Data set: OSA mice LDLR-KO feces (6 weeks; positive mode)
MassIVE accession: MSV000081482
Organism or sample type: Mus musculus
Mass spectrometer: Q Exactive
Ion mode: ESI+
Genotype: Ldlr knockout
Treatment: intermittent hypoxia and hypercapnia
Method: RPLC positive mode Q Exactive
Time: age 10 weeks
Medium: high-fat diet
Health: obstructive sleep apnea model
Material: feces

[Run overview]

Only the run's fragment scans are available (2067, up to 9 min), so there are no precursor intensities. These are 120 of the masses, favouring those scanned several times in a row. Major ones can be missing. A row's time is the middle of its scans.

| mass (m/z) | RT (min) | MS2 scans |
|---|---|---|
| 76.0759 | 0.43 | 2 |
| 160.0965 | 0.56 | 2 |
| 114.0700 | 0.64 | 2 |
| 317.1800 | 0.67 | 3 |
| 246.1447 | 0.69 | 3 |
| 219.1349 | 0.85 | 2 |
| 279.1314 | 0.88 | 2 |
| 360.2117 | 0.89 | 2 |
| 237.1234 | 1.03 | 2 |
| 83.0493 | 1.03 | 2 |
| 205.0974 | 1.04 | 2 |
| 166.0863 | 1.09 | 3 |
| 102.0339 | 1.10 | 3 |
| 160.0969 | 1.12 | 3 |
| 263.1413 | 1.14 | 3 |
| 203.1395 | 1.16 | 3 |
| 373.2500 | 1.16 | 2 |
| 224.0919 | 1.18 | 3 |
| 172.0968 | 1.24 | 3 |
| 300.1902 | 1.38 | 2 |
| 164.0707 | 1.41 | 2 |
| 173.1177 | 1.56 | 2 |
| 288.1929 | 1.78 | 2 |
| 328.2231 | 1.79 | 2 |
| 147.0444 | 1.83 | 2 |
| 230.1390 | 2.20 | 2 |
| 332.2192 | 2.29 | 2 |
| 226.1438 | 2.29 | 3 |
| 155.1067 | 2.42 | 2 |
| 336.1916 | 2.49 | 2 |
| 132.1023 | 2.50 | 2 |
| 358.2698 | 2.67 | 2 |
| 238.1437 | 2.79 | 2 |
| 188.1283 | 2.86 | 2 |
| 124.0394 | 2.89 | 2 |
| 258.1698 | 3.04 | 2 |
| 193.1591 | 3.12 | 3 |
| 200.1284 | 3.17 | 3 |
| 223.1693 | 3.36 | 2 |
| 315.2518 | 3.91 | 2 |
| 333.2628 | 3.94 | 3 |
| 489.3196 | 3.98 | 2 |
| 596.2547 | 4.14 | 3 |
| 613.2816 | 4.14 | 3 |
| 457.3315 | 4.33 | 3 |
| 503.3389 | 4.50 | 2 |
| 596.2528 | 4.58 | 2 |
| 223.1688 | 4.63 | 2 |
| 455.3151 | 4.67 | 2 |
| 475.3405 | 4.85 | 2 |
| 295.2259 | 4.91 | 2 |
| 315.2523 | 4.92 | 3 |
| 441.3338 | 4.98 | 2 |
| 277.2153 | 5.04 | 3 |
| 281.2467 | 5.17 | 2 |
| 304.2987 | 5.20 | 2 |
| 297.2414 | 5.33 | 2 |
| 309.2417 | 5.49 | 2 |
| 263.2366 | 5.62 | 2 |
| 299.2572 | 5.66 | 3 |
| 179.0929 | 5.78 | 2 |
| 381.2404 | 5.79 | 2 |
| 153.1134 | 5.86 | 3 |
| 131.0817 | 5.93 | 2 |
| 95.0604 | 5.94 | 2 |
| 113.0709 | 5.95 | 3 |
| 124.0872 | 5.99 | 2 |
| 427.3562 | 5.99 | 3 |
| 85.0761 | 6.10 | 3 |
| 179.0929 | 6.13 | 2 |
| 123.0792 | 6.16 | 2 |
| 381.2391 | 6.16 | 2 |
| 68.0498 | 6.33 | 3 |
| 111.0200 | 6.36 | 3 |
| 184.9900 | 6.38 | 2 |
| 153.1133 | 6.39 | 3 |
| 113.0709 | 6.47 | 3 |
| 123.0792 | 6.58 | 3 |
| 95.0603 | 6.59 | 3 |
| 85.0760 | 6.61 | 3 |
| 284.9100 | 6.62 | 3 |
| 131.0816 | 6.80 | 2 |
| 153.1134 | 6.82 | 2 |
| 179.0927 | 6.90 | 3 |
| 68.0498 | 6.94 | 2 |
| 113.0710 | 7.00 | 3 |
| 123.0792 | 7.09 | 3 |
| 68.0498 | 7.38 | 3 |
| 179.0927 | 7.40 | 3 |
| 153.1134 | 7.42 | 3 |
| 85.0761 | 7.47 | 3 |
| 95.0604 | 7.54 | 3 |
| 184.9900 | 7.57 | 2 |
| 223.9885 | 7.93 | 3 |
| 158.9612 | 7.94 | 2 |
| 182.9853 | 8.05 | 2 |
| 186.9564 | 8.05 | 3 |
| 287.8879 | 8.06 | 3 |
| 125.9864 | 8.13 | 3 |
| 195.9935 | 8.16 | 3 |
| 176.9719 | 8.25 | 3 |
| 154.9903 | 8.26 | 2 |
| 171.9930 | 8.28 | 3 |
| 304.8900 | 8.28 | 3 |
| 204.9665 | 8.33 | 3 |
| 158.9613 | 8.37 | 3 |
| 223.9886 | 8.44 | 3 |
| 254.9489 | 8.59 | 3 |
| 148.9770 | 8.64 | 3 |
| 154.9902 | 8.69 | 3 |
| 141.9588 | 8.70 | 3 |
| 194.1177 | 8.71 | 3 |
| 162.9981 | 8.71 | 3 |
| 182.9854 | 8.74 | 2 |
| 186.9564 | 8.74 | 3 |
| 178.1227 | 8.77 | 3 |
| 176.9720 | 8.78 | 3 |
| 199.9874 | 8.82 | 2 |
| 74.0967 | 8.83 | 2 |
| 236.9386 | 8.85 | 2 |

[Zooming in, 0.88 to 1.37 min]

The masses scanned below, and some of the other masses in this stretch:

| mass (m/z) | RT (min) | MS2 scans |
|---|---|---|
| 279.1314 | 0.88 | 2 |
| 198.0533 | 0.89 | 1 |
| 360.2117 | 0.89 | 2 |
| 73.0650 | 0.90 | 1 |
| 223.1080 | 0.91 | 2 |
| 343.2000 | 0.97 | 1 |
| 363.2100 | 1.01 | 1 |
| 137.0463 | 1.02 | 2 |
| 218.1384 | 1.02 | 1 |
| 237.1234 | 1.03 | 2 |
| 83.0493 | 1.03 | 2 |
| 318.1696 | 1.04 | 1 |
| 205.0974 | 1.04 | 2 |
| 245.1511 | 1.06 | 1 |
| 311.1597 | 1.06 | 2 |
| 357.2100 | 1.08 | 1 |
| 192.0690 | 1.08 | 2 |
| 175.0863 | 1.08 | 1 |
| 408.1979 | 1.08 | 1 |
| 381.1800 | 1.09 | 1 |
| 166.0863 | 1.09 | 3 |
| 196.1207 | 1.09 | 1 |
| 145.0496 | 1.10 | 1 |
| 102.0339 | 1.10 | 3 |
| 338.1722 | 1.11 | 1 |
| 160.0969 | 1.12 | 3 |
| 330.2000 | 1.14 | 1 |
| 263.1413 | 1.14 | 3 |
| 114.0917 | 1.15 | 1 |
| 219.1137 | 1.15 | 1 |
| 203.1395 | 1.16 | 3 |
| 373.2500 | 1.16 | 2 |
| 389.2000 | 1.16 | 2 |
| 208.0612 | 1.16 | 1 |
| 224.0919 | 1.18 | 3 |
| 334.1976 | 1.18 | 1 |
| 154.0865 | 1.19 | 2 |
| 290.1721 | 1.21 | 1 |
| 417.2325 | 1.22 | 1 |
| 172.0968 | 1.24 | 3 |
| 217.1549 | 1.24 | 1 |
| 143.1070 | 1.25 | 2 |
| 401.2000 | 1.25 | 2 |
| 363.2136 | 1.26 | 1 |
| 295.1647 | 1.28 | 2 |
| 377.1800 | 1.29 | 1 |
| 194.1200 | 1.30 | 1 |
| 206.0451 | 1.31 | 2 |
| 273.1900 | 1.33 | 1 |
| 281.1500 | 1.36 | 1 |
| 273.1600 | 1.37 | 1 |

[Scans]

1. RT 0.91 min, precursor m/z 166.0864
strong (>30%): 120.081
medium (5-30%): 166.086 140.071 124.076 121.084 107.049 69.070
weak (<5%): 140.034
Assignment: Composition C9H12NO2+; not identified further. Possibly formed in the source. Estimated probability 1.00.
Peaks:
  m/z 166.086 C9H12NO2+ precursor
  m/z 140.071 C7H10NO2+
  m/z 124.076 C7H10NO+
  m/z 120.081 C8H10N+
  m/z 107.049 C7H7O+
  m/z 69.070 C5H9+

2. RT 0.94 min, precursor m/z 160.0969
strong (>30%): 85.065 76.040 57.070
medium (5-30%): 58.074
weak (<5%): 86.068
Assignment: Composition C7H14NO3+; not identified further. Estimated probability 1.00. Likely class: Carboxylic acids and derivatives.
Peaks:
  m/z 85.065 C5H9O+
  m/z 76.040 C2H6NO2+
  m/z 57.070 C4H9+

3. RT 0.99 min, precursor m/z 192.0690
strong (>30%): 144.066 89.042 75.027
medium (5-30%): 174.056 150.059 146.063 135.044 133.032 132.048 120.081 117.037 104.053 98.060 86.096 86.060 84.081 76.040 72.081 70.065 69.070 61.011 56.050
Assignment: C7H14NO3S+; most likely C7H13NO3S as [M+H]+. No structure assigned. Estimated probability 0.94. Likely class: Carboxylic acids and derivatives.
Peaks:
  m/z 150.059 C5H12NO2S+
  m/z 146.063 C6H12NOS+
  m/z 144.066 C6H10NO3+
  m/z 133.032 C5H9O2S+
  m/z 132.048 C5H10NOS+
  m/z 117.037 C5H9OS+
  m/z 104.053 C4H10NS+
  m/z 98.060 C5H8NO+
  m/z 89.042 C4H9S+
  m/z 86.096 C5H12N+
  m/z 86.060 C4H8NO+
  m/z 84.081 C5H10N+
  m/z 76.040 C2H6NO2+
  m/z 75.027 C3H7S+
  m/z 72.081 C4H10N+
  m/z 70.065 C4H8N+
  m/z 69.070 C5H9+
  m/z 61.011 C2H5S+
  m/z 56.050 C3H6N+

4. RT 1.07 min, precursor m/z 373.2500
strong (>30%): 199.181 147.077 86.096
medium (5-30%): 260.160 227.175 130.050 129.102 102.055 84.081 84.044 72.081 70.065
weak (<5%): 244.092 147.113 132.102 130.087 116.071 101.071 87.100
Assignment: Fragments with one fitting formula: 130.050 C5H8NO3+, 102.055 C4H8NO2+, 86.096 C5H12N+, 84.081 C5H10N+, 84.044 C4H6NO+, 72.081 C4H10N+, 70.065 C4H8N+. Candidate ion formulas, none certain: C22H33N2O3+, score 0.10. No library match.

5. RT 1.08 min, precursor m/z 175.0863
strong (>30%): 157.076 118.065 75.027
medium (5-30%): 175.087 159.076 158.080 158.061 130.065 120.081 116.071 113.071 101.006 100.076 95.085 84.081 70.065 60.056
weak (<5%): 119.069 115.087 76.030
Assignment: Ion formula probably C10H11N2O+. Estimated probability 0.69.
Peaks:
  m/z 175.087 C10H11N2O+ precursor
  m/z 158.061 C10H8NO+
  m/z 157.076 C10H9N2+
  m/z 130.065 C9H8N+
  m/z 120.081 C8H10N+
  m/z 118.065 C8H8N+
  m/z 70.065 C4H8N+

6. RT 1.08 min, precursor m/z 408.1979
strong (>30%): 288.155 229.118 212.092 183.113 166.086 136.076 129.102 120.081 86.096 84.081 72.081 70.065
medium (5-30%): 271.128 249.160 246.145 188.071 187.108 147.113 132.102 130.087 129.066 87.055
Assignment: Ion formula probably C16H30N3O9+. Estimated probability 0.52.
Peaks:
  m/z 288.155 C12H22N3O5+
  m/z 271.128 C12H19N2O5+
  m/z 249.160 C14H21N2O2+
  m/z 246.145 C10H20N3O4+
  m/z 229.118 C10H17N2O4+
  m/z 212.092 C10H14NO4+
  m/z 188.071 C11H10NO2+
  m/z 187.108 C8H15N2O3+
  m/z 183.113 C9H15N2O2+
  m/z 166.086 C9H12NO2+
  m/z 147.113 C6H15N2O2+
  m/z 136.076 C8H10NO+
  m/z 132.102 C6H14NO2+
  m/z 130.087 C6H12NO2+
  m/z 129.102 C6H13N2O+
  m/z 129.066 C5H9N2O2+
  m/z 120.081 C8H10N+
  m/z 87.055 C3H7N2O+
  m/z 86.096 C5H12N+
  m/z 84.081 C5H10N+
  m/z 72.081 C4H10N+
  m/z 70.065 C4H8N+

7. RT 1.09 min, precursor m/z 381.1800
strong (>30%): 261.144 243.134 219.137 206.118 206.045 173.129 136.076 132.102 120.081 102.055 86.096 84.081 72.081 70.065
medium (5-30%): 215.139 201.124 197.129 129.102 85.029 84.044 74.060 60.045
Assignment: Fragments with one fitting formula: 120.081 C8H10N+, 102.055 C4H8NO2+, 86.096 C5H12N+, 85.029 C4H5O2+, 84.081 C5H10N+, 84.044 C4H6NO+, 74.060 C3H8NO+, 72.081 C4H10N+, 70.065 C4H8N+, 60.045 C2H6NO+. Candidate ion formulas, none certain: C22H25N2O4+, score 0.40. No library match.

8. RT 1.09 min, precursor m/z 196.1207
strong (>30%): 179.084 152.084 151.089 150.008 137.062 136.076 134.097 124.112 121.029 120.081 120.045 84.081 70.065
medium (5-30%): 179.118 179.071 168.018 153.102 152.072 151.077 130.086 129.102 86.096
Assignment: Fragments with one fitting formula: 152.072 C8H10NO2+, 134.097 C9H12N+, 124.112 C8H14N+, 120.081 C8H10N+, 86.096 C5H12N+. No formula scored well. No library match.

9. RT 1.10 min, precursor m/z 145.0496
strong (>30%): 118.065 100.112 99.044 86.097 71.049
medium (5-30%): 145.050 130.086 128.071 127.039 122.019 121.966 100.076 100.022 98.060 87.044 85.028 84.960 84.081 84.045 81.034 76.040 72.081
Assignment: Mass differences fit H2O to 127.039, CH2O2 to 99.044, C2H4O2 to 85.028, C2H2O3 to 71.049. Fragments with one fitting formula: 87.044 C4H7O2+, 85.028 C4H5O2+, 84.045 C4H6NO+, 76.040 C2H6NO2+. No formula scored well. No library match.

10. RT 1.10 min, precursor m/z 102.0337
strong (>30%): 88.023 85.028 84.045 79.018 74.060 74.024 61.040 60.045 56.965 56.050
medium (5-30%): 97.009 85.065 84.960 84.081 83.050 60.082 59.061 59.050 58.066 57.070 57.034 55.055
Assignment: No formula scored well. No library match.

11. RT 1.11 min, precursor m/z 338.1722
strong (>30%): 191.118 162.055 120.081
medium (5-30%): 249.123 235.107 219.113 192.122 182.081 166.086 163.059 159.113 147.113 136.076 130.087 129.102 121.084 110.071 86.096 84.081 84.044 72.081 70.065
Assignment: [M+H]+ of C16H23N3O5; a weak lead is Thr-Ala-Phe, CC(NC(=O)C(N)C(C)O)C(=O)NC(Cc1ccccc1)C(=O)O or something close to it. Estimated probability 0.50.
Peaks:
  m/z 249.123 C13H17N2O3+
  m/z 235.107 C12H15N2O3+
  m/z 219.113 C12H15N2O2+
  m/z 191.118 C11H15N2O+
  m/z 182.081 C9H12NO3+
  m/z 166.086 C9H12NO2+
  m/z 162.055 C9H8NO2+
  m/z 159.113 C7H15N2O2+
  m/z 147.113 C6H15N2O2+
  m/z 136.076 C8H10NO+
  m/z 130.087 C6H12NO2+
  m/z 129.102 C6H13N2O+
  m/z 120.081 C8H10N+
  m/z 110.071 C5H8N3+
  m/z 86.096 C5H12N+
  m/z 84.081 C5H10N+
  m/z 84.044 C4H6NO+
  m/z 72.081 C4H10N+
  m/z 70.065 C4H8N+

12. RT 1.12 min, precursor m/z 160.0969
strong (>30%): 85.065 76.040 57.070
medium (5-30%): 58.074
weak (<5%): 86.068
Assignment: Composition C7H14NO3+; not identified further. Estimated probability 1.00. Likely class: Carboxylic acids and derivatives.
Peaks:
  m/z 85.065 C5H9O+
  m/z 76.040 C2H6NO2+
  m/z 57.070 C4H9+

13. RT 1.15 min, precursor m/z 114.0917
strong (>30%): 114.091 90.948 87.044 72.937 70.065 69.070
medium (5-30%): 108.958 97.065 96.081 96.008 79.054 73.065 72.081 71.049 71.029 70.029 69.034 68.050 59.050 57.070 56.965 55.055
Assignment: C6H12NO+; most likely C6H11NO as [M+H]+. No structure assigned. Estimated probability 0.79.
Peaks:
  m/z 114.091 C6H12NO+ precursor
  m/z 97.065 C6H9O+
  m/z 96.081 C6H10N+
  m/z 79.054 C6H7+
  m/z 73.065 C4H9O+
  m/z 72.081 C4H10N+
  m/z 71.049 C4H7O+
  m/z 70.065 C4H8N+
  m/z 70.029 C3H4NO+
  m/z 69.070 C5H9+
  m/z 69.034 C4H5O+
  m/z 68.050 C4H6N+
  m/z 59.050 C3H7O+
  m/z 57.070 C4H9+
  m/z 55.055 C4H7+
Chance of each structure:
  0.26 Caprolactam, OC1=NCCCCC1 as [M+H]+
  0.04 Aminocaproic acid, NCCCCCC(=O)O as [M+H-H2O]+
  0.70 not listed

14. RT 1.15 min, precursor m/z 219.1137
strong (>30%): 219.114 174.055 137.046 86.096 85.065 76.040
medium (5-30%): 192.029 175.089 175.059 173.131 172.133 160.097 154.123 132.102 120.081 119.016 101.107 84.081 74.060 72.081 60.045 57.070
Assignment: Mass differences fit C2H7N to 174.055. Fragments with one fitting formula: 120.081 C8H10N+, 86.096 C5H12N+, 84.081 C5H10N+, 74.060 C3H8NO+, 72.081 C4H10N+, 60.045 C2H6NO+, 57.070 C4H9+. Candidate ion formulas, none certain: C12H15N2O2+, score 0.19. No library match.

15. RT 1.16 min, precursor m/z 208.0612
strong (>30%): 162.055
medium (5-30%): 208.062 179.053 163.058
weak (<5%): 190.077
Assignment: C10H10NO4+; most likely C10H9NO4 as [M+H]+. No structure assigned. Estimated probability 0.89.
Peaks:
  m/z 208.062 C10H10NO4+ precursor
  m/z 162.055 C9H8NO2+

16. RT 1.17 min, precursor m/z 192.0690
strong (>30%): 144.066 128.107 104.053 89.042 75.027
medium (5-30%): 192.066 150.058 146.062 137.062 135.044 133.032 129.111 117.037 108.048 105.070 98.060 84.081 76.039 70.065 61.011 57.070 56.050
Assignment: C7H14NO3S+; most likely C7H13NO3S as [M+H]+. No structure assigned. Estimated probability 0.96. Likely class: Carboxylic acids and derivatives.
Peaks:
  m/z 150.058 C5H12NO2S+
  m/z 144.066 C6H10NO3+
  m/z 133.032 C5H9O2S+
  m/z 128.107 C7H14NO+
  m/z 117.037 C5H9OS+
  m/z 108.048 C3H10NOS+
  m/z 104.053 C4H10NS+
  m/z 98.060 C5H8NO+
  m/z 89.042 C4H9S+
  m/z 84.081 C5H10N+
  m/z 76.039 C2H6NO2+
  m/z 75.027 C3H7S+
  m/z 70.065 C4H8N+
  m/z 61.011 C2H5S+
  m/z 57.070 C4H9+
  m/z 56.050 C3H6N+

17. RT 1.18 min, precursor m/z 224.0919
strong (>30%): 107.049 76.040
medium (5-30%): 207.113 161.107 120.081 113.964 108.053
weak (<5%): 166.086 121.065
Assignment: Likely 2-[3-(4-hydroxyphenyl)propanoylamino]acetic acid, O=C(O)CNC(=O)CCc1ccc(O)cc1 (C11H13NO4, [M+H]+). Estimated probability 0.72.
Peaks:
  m/z 166.086 C9H12NO2+
  m/z 121.065 C8H9O+
  m/z 120.081 C8H10N+
  m/z 107.049 C7H7O+ hydroxybenzyl
  m/z 76.040 C2H6NO2+
Chance of each structure for C11H13NO4 [M+H]+:
  0.72 2-[3-(4-hydroxyphenyl)propanoylamino]acetic acid, O=C(O)CNC(=O)CCc1ccc(O)cc1
  0.28 not listed

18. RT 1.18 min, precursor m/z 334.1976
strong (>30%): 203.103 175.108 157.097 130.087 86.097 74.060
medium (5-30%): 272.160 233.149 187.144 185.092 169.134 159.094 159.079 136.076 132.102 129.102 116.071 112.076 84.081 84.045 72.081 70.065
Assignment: C14H28N3O6+; most likely C14H27N3O6 as [M+H]+. No structure assigned. A better scan would help confirm this. Estimated probability 0.89.
Peaks:
  m/z 272.160 C12H22N3O4+
  m/z 233.149 C10H21N2O4+
  m/z 203.103 C8H15N2O4+
  m/z 187.144 C9H19N2O2+
  m/z 185.092 C8H13N2O3+
  m/z 175.108 C7H15N2O3+
  m/z 169.134 C9H17N2O+
  m/z 157.097 C7H13N2O2+
  m/z 136.076 C8H10NO+
  m/z 132.102 C6H14NO2+
  m/z 130.087 C6H12NO2+
  m/z 129.102 C6H13N2O+
  m/z 116.071 C5H10NO2+
  m/z 112.076 C6H10NO+
  m/z 86.097 C5H12N+
  m/z 84.081 C5H10N+
  m/z 84.045 C4H6NO+
  m/z 74.060 C3H8NO+
  m/z 72.081 C4H10N+
  m/z 70.065 C4H8N+
Chance of each structure for C14H27N3O6 [M+H]+:
  0.15 Thr-Thr-Leu, CC(C)CC(NC(=O)C(NC(=O)C(N)C(C)O)C(C)O)C(=O)O
  0.05 Thr-Thr-Ile, CCC(C)C(NC(=O)C(NC(=O)C(N)C(C)O)C(C)O)C(=O)O
  0.80 not listed

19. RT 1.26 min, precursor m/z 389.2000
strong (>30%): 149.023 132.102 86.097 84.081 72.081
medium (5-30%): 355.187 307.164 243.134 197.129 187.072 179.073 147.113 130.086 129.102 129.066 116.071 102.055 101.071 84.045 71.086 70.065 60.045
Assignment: C16H29N4O7+; most likely C16H28N4O7 as [M+H]+. No structure assigned. Estimated probability 0.90.
Peaks:
  m/z 243.134 C11H19N2O4+
  m/z 197.129 C10H17N2O2+
  m/z 187.072 C7H11N2O4+
  m/z 149.023 C8H5O3+
  m/z 147.113 C6H15N2O2+
  m/z 132.102 C6H14NO2+
  m/z 130.086 C6H12NO2+
  m/z 129.102 C6H13N2O+
  m/z 129.066 C5H9N2O2+
  m/z 116.071 C5H10NO2+
  m/z 102.055 C4H8NO2+
  m/z 101.071 C4H9N2O+
  m/z 86.097 C5H12N+
  m/z 84.081 C5H10N+
  m/z 84.045 C4H6NO+
  m/z 72.081 C4H10N+
  m/z 71.086 C5H11+
  m/z 70.065 C4H8N+
  m/z 60.045 C2H6NO+

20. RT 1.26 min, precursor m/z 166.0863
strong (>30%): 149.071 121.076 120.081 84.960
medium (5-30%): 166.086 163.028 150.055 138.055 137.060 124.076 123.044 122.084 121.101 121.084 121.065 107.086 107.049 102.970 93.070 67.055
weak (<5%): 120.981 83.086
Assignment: C9H12NO2+; most likely C9H11NO2 as [M+H]+. No structure assigned. Estimated probability 0.93.
Peaks:
  m/z 166.086 C9H12NO2+ precursor
  m/z 150.055 C8H8NO2+
  m/z 138.055 C7H8NO2+
  m/z 137.060 C8H9O2+
  m/z 124.076 C7H10NO+
  m/z 123.044 C7H7O2+
  m/z 121.065 C8H9O+
  m/z 120.081 C8H10N+
  m/z 107.086 C8H11+
  m/z 107.049 C7H7O+
  m/z 93.070 C7H9+
  m/z 83.086 C6H11+
  m/z 67.055 C5H7+

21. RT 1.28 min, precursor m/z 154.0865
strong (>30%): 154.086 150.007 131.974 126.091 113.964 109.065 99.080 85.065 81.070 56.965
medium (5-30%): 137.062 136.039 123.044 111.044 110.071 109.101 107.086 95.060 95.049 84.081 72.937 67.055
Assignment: Composition C8H12NO2+; not identified further. Estimated probability 0.98.
Peaks:
  m/z 154.086 C8H12NO2+ precursor
  m/z 126.091 C7H12NO+
  m/z 123.044 C7H7O2+
  m/z 111.044 C6H7O2+
  m/z 109.065 C7H9O+
  m/z 99.080 C6H11O+
  m/z 95.049 C6H7O+
  m/z 85.065 C5H9O+
  m/z 84.081 C5H10N+
  m/z 81.070 C6H9+
  m/z 67.055 C5H7+

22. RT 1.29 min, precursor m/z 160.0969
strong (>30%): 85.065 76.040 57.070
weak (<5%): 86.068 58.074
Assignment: C7H14NO3+; most likely C7H13NO3 as [M+H]+. No structure assigned. Estimated probability 0.97. Likely class: Carboxylic acids and derivatives.
Peaks:
  m/z 85.065 C5H9O+
  m/z 76.040 C2H6NO2+
  m/z 57.070 C4H9+
Chance of each structure for C7H13NO3 [M+H]+:
  0.20 Gly-C5:0, CCCCC(=O)NCC(=O)O
  0.08 Isovalerylglycine, CC(C)CC(=O)NCC(=O)O
  0.72 not listed

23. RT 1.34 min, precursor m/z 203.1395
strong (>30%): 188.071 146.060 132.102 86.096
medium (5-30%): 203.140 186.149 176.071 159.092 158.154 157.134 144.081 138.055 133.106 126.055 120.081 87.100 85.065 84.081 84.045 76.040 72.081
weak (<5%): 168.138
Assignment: C9H19N2O3+; most likely C9H18N2O3 as [M+H]+. No structure assigned. Estimated probability 0.84.
Peaks:
  m/z 203.140 C9H19N2O3+ precursor
  m/z 157.134 C8H17N2O+
  m/z 132.102 C6H14NO2+
  m/z 126.055 C6H8NO2+
  m/z 120.081 C8H10N+
  m/z 86.096 C5H12N+
  m/z 85.065 C5H9O+
  m/z 84.081 C5H10N+
  m/z 84.045 C4H6NO+
  m/z 76.040 C2H6NO2+
  m/z 72.081 C4H10N+

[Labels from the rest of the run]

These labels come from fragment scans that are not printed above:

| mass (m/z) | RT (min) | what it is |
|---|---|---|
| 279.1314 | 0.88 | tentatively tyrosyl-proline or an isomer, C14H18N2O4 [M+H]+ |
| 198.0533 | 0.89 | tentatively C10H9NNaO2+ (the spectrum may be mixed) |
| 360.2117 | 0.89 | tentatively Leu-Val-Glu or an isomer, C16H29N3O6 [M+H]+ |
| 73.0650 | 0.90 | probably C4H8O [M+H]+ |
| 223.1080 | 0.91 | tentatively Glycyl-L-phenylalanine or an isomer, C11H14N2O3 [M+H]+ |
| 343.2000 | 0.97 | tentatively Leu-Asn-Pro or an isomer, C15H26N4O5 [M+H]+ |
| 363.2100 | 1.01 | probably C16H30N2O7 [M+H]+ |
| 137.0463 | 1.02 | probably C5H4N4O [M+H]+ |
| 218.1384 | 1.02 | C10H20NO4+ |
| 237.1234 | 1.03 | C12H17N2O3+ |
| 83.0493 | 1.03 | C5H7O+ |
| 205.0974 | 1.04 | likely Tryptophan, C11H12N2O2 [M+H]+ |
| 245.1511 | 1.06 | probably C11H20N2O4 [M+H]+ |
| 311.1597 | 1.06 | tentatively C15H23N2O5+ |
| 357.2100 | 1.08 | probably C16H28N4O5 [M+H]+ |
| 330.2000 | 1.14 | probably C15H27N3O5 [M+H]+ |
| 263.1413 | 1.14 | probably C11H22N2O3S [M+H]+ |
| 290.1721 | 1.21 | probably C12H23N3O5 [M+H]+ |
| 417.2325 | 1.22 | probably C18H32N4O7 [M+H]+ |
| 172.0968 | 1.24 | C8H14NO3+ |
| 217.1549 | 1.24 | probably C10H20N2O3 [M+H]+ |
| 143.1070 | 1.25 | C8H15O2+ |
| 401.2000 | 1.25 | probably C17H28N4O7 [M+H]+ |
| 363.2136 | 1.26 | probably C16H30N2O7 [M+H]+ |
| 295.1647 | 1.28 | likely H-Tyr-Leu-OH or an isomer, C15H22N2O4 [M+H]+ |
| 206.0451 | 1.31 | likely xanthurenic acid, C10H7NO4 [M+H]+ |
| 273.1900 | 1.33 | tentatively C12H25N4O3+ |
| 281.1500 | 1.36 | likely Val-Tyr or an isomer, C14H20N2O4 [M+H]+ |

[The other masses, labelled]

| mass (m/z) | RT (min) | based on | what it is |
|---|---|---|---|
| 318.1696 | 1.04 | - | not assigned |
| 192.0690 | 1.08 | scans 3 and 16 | probably C7H13NO3S [M+H]+ |
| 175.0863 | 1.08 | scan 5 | tentatively C10H11N2O+ |
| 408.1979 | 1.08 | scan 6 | tentatively C16H30N3O9+ |
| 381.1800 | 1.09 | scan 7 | not assigned |
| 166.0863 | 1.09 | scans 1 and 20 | probably C9H11NO2 [M+H]+ |
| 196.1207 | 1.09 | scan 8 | not assigned |
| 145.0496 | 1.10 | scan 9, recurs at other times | not assigned (perhaps background, or a peak's tail) |
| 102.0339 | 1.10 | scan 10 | not assigned |
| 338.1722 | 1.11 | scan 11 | tentatively Thr-Ala-Phe or an isomer, C16H23N3O5 [M+H]+ |
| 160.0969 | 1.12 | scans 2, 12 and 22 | probably C7H13NO3 [M+H]+ |
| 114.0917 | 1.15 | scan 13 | probably C6H11NO [M+H]+ |
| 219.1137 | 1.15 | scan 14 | not assigned |
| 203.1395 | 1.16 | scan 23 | probably C9H18N2O3 [M+H]+ |
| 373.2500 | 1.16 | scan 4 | not assigned |
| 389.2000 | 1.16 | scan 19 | probably C16H28N4O7 [M+H]+ |
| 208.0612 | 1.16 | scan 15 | probably C10H9NO4 [M+H]+ |
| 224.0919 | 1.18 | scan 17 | likely 2-[3-(4-hydroxyphenyl)propanoylamino]acetic acid, C11H13NO4 [M+H]+ |
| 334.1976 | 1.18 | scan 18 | probably C14H27N3O6 [M+H]+ |
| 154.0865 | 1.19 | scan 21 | C8H12NO2+ |
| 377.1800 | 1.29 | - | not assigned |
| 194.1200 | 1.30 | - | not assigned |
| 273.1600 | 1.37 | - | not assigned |